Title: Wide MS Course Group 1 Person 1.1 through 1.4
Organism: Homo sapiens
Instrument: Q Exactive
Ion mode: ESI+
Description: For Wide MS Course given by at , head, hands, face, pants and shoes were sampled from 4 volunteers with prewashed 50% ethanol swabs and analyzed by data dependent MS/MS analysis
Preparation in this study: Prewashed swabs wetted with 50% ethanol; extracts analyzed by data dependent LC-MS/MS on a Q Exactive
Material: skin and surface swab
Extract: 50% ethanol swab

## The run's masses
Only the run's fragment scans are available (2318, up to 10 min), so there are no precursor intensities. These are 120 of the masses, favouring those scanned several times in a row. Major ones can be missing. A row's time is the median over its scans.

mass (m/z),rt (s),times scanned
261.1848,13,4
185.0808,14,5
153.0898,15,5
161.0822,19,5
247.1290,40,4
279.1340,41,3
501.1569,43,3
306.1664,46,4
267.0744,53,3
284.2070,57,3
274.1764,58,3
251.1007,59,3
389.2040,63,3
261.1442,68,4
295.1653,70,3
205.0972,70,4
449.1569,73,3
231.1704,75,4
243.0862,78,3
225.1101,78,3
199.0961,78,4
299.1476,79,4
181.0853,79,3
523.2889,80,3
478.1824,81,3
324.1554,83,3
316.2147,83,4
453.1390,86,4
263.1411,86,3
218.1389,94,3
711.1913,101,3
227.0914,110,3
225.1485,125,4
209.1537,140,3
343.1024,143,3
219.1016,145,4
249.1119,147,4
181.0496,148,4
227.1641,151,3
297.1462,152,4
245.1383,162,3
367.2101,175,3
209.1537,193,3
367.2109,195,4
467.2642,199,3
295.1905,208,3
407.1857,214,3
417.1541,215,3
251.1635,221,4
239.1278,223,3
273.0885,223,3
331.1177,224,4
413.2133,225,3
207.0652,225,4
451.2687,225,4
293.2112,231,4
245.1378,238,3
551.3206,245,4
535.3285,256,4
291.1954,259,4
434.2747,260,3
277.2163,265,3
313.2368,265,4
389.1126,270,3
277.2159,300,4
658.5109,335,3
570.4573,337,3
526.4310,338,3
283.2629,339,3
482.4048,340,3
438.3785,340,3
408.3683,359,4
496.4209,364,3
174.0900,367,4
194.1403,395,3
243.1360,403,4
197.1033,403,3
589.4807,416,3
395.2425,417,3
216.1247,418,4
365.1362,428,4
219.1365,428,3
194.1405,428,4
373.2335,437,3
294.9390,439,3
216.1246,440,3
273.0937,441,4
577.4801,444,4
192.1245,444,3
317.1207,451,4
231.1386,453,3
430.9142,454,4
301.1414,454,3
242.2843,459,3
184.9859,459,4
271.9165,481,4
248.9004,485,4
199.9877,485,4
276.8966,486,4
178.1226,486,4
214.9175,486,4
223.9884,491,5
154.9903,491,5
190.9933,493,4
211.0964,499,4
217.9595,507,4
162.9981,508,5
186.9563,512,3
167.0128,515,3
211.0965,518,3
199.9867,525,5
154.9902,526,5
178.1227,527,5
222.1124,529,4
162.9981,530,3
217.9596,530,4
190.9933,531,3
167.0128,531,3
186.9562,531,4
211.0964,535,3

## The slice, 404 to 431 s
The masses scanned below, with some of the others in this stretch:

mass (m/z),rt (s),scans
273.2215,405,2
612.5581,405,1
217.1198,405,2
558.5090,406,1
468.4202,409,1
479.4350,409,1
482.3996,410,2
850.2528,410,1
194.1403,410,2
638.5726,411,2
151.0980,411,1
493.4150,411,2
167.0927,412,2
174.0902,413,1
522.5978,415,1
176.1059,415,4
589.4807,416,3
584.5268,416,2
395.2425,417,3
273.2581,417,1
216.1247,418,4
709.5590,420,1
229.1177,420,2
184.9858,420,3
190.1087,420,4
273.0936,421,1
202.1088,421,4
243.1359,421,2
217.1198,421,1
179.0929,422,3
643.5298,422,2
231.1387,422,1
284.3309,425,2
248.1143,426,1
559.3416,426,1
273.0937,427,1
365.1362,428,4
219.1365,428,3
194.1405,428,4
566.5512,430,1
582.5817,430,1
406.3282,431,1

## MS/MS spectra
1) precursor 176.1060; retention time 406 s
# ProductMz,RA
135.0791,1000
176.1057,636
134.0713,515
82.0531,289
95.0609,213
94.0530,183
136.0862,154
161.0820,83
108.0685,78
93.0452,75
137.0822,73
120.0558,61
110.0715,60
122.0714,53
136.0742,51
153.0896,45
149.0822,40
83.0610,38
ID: Best ion formula, uncertain: C11H14NO+. This scan alone may not settle the call.

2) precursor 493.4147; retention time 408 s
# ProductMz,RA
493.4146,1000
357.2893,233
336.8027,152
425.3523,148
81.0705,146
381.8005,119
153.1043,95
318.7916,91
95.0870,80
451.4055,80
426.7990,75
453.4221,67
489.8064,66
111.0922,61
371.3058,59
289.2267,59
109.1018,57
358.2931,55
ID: Precursor loses C2H2O to 451.4055, C5H8 to 425.3523. Small ions: 111.0922 C6H11N2+, 109.1018 C8H13+, 81.0705 C6H9+. No formula scored well. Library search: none.

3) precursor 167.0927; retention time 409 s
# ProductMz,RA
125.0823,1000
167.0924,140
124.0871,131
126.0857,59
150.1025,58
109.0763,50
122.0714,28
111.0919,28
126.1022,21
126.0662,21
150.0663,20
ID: C7H11N4O+; most likely C7H10N4O as [M+H]+. No structure assigned. Confidence 0.95. Likely class: Organonitrogen compounds.
Structure candidates for C7H10N4O [M+H]+, most likely first: CC(=O)Nc1nc(C)nc(C)n1 (in silico) (6%) | CC(=O)Nc1nnc(C)c(C)n1 (in silico) (5%) | N-[6-(methylamino)pyrimidin-4-yl]acetamide, CNc1cc(NC(C)=O)ncn1 (4%) | something else (85%)

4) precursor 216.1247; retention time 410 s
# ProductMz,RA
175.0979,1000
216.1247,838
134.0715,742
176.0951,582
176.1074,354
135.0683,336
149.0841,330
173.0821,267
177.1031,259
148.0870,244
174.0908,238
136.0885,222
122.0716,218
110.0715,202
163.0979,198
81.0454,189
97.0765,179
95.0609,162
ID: Best ion formula, uncertain: C11H14N5+. This spectrum alone may not be enough to confirm it.

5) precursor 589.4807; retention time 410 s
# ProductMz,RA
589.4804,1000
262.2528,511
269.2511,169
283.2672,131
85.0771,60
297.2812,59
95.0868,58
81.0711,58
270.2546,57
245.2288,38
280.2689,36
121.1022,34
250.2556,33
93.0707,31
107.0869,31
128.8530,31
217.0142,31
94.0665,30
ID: Composition C35H66NaO5+; not identified further. Another ion of the same compound would help confirm this.

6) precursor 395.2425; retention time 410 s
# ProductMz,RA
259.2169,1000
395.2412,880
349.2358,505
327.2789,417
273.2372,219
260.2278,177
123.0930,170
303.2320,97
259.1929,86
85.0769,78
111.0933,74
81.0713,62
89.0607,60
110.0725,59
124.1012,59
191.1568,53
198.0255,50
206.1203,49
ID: Best ion formula, uncertain: C22H35O6+. This scan alone may not settle the call. Some main peaks are unassigned, so the spectrum may be mixed.

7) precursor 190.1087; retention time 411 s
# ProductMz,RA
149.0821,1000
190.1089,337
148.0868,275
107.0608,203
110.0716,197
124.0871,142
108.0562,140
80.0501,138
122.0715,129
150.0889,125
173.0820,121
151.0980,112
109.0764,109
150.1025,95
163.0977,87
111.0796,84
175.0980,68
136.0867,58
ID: Composition C9H12N5+; not identified further. Confidence 0.97.

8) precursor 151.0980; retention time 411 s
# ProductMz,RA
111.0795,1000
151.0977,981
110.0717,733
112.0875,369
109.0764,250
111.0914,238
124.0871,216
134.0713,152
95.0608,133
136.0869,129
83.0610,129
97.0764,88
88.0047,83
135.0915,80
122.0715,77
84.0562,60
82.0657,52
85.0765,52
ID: Composition C7H11N4+; not identified further. Possibly formed in the source. Confidence 0.99.

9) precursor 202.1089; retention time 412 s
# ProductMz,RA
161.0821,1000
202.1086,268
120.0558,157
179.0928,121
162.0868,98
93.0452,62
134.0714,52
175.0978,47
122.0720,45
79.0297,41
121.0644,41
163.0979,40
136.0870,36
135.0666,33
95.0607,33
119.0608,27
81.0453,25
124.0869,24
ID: Assigned product ions: 161.0821 C8H9N4+, 120.0558 C6H6N3+. Composition C10H12N5+; not identified further. Confidence 0.99.

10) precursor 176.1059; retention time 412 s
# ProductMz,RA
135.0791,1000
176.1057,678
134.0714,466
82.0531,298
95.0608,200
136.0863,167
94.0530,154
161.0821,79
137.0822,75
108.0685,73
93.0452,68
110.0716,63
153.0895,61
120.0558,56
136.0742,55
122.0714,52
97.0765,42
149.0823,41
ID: Best ion formula, uncertain: C11H14NO+. This scan alone may not settle the call.

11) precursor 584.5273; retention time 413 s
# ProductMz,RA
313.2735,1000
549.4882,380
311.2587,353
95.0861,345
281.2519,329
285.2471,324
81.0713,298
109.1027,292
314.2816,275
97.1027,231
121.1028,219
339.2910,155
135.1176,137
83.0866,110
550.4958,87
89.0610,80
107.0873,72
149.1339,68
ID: The fragments point to diacylglycerol: DG 16:0_16:1, C35H66O5, [M+NH4]+.

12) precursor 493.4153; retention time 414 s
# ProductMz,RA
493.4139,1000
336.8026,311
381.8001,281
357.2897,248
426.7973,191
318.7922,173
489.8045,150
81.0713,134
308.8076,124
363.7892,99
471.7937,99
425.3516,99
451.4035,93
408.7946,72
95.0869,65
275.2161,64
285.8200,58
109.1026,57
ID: Precursor loses C2H2O to 451.4035, C5H8 to 425.3516. No formula scored well. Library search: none.

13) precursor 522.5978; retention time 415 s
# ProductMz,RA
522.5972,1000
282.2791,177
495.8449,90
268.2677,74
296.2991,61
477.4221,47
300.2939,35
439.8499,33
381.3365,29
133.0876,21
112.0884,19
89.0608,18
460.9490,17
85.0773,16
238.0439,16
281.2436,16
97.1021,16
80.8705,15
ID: Best ion formula, uncertain: C36H76N+. This scan alone may not settle the call.

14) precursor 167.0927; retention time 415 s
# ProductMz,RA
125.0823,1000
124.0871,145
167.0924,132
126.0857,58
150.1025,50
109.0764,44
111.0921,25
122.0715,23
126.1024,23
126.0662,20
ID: Assigned product ions: 125.0823 C5H9N4+, 124.0871 C6H10N3+, 109.0764 C6H9N2+. Composition C7H11N4O+; not identified further. Confidence 0.98.

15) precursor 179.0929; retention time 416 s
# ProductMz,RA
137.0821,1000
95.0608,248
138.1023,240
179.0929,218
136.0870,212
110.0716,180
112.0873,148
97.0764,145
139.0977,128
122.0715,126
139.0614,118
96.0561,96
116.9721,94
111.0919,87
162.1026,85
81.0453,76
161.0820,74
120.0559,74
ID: Composition C8H11N4O+; not identified further. Confidence 0.96.

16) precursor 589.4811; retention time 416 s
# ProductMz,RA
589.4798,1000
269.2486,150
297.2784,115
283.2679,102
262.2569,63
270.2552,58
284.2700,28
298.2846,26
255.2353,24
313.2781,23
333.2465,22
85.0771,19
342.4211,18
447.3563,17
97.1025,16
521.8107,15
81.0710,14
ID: Appears at about the same time as scan 11, and the two masses fit one molecule, C35H66O5, as [M+NH4]+ there and [M+Na]+ here. The ion is then C35H66NaO5+.

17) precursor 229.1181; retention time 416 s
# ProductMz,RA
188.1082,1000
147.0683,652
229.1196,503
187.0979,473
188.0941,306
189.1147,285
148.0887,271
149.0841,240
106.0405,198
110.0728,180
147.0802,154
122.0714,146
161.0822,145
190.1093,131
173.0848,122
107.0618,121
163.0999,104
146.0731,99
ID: Best ion formula, uncertain: C11H13N6+. This spectrum alone may not be enough to confirm it.

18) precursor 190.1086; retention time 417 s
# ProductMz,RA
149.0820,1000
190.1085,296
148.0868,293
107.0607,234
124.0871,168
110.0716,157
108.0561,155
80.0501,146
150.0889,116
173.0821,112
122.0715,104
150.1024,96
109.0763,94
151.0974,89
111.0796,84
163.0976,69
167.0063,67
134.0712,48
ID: Composition C9H12N5+; not identified further. Confidence 0.97.

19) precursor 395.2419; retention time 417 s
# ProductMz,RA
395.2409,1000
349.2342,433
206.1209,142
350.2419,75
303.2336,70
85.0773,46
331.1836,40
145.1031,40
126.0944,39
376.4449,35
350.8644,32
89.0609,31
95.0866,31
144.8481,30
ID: Best ion formula, uncertain: C20H36NaO6+. Confidence 0.66.

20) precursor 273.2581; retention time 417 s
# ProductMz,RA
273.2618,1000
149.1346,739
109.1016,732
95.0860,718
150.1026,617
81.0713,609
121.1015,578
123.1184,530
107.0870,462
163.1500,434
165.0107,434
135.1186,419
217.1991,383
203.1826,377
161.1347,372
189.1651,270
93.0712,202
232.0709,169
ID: Composition C20H33+; not identified further.

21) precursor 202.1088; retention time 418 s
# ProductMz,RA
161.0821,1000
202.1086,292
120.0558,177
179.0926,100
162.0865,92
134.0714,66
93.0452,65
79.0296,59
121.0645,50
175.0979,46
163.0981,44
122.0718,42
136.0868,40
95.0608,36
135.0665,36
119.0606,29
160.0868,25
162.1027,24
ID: Fragments: 161.0821 C8H9N4+, 134.0714 C7H8N3+, 120.0558 C6H6N3+. Composition C10H12N5+; not identified further. Confidence 0.99.

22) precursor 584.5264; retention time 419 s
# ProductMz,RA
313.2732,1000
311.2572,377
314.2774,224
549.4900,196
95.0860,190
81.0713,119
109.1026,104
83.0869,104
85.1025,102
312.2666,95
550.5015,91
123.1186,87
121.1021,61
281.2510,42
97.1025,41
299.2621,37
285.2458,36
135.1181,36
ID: Fragments are those of a diacylglycerol. Mass fits DG 16:0_16:1, C35H66O5, as [M+NH4]+.

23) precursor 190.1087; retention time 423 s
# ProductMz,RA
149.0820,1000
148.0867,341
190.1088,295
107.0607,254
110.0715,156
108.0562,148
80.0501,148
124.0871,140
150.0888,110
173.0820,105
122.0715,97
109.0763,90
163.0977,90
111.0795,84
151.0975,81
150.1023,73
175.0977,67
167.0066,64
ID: Composition C9H12N5+; not identified further. Confidence 0.97.

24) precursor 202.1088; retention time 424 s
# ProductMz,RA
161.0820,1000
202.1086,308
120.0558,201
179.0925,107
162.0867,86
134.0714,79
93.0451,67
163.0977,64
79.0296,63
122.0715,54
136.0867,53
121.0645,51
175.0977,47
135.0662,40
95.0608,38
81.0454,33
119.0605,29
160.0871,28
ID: Fragments: 163.0977 C8H11N4+, 161.0820 C8H9N4+, 134.0714 C7H8N3+, 120.0558 C6H6N3+, 93.0451 C5H5N2+, 79.0296 C4H3N2+. Composition C10H12N5+; not identified further. Confidence 0.99.

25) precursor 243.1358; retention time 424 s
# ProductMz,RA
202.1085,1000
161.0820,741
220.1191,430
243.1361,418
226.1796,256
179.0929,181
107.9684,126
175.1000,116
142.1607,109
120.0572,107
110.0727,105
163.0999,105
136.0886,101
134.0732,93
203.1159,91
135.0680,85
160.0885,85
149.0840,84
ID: Composition C12H15N6+; not identified further. Another ion of the same compound would help confirm this. Confidence 0.97.

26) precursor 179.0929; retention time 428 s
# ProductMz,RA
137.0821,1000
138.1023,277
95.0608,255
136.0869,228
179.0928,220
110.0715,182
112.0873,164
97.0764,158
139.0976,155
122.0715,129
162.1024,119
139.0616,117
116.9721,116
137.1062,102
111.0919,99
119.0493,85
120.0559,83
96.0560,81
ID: Assigned product ions: 137.0821 C6H9N4+, 136.0869 C7H10N3+, 95.0608 C5H7N2+. Composition C8H11N4O+; not identified further. Confidence 0.96.

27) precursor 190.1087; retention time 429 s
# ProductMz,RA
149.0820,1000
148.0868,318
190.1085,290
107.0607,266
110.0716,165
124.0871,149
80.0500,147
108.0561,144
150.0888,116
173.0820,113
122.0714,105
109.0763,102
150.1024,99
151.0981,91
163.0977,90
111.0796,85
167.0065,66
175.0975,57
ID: Composition C9H12N5+; not identified further. Confidence 0.97.

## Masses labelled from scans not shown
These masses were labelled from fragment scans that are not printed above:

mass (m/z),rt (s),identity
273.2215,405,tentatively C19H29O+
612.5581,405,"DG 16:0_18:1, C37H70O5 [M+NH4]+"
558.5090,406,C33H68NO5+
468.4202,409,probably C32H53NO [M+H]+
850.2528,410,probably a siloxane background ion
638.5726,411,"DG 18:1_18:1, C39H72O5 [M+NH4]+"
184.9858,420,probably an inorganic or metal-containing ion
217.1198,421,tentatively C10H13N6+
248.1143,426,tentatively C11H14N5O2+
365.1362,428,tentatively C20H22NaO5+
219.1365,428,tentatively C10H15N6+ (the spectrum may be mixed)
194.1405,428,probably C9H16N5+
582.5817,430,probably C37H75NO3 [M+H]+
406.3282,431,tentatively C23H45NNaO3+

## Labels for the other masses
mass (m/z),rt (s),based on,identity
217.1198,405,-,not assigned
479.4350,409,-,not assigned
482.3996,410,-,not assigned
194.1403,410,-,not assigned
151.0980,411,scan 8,C7H11N4+
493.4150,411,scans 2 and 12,not assigned
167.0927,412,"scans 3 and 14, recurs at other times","probably C7H10N4O [M+H]+ (perhaps background, or a peak's tail)"
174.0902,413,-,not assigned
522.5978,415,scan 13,tentatively C36H76N+
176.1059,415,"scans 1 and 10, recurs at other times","tentatively C11H14NO+ (perhaps background, or a peak's tail)"
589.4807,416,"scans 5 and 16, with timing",probably [M+Na]+ of the molecule that gives 584.5268 (DG 16:0_16:1)
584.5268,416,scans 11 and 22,"DG 16:0_16:1, C35H66O5 [M+NH4]+"
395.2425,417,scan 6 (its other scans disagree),tentatively C22H35O6+ (the spectrum may be mixed)
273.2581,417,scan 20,probably C20H33+
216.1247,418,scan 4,tentatively C11H14N5+
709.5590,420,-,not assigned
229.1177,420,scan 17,tentatively C11H13N6+
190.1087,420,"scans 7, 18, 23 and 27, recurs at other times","C9H12N5+ (perhaps background, or a peak's tail)"
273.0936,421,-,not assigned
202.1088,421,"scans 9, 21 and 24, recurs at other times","C10H12N5+ (perhaps background, or a peak's tail)"
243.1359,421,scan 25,probably C12H15N6+
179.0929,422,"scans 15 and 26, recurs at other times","C8H11N4O+ (perhaps background, or a peak's tail)"
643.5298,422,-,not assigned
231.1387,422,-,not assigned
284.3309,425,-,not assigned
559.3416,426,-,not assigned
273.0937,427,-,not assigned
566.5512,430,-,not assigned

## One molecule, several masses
- At 416 s, 2 masses probably come from one molecule, DG 16:0_16:1 (C35H66O5): 584.5268 [M+NH4]+ and 589.4807 [M+Na]+.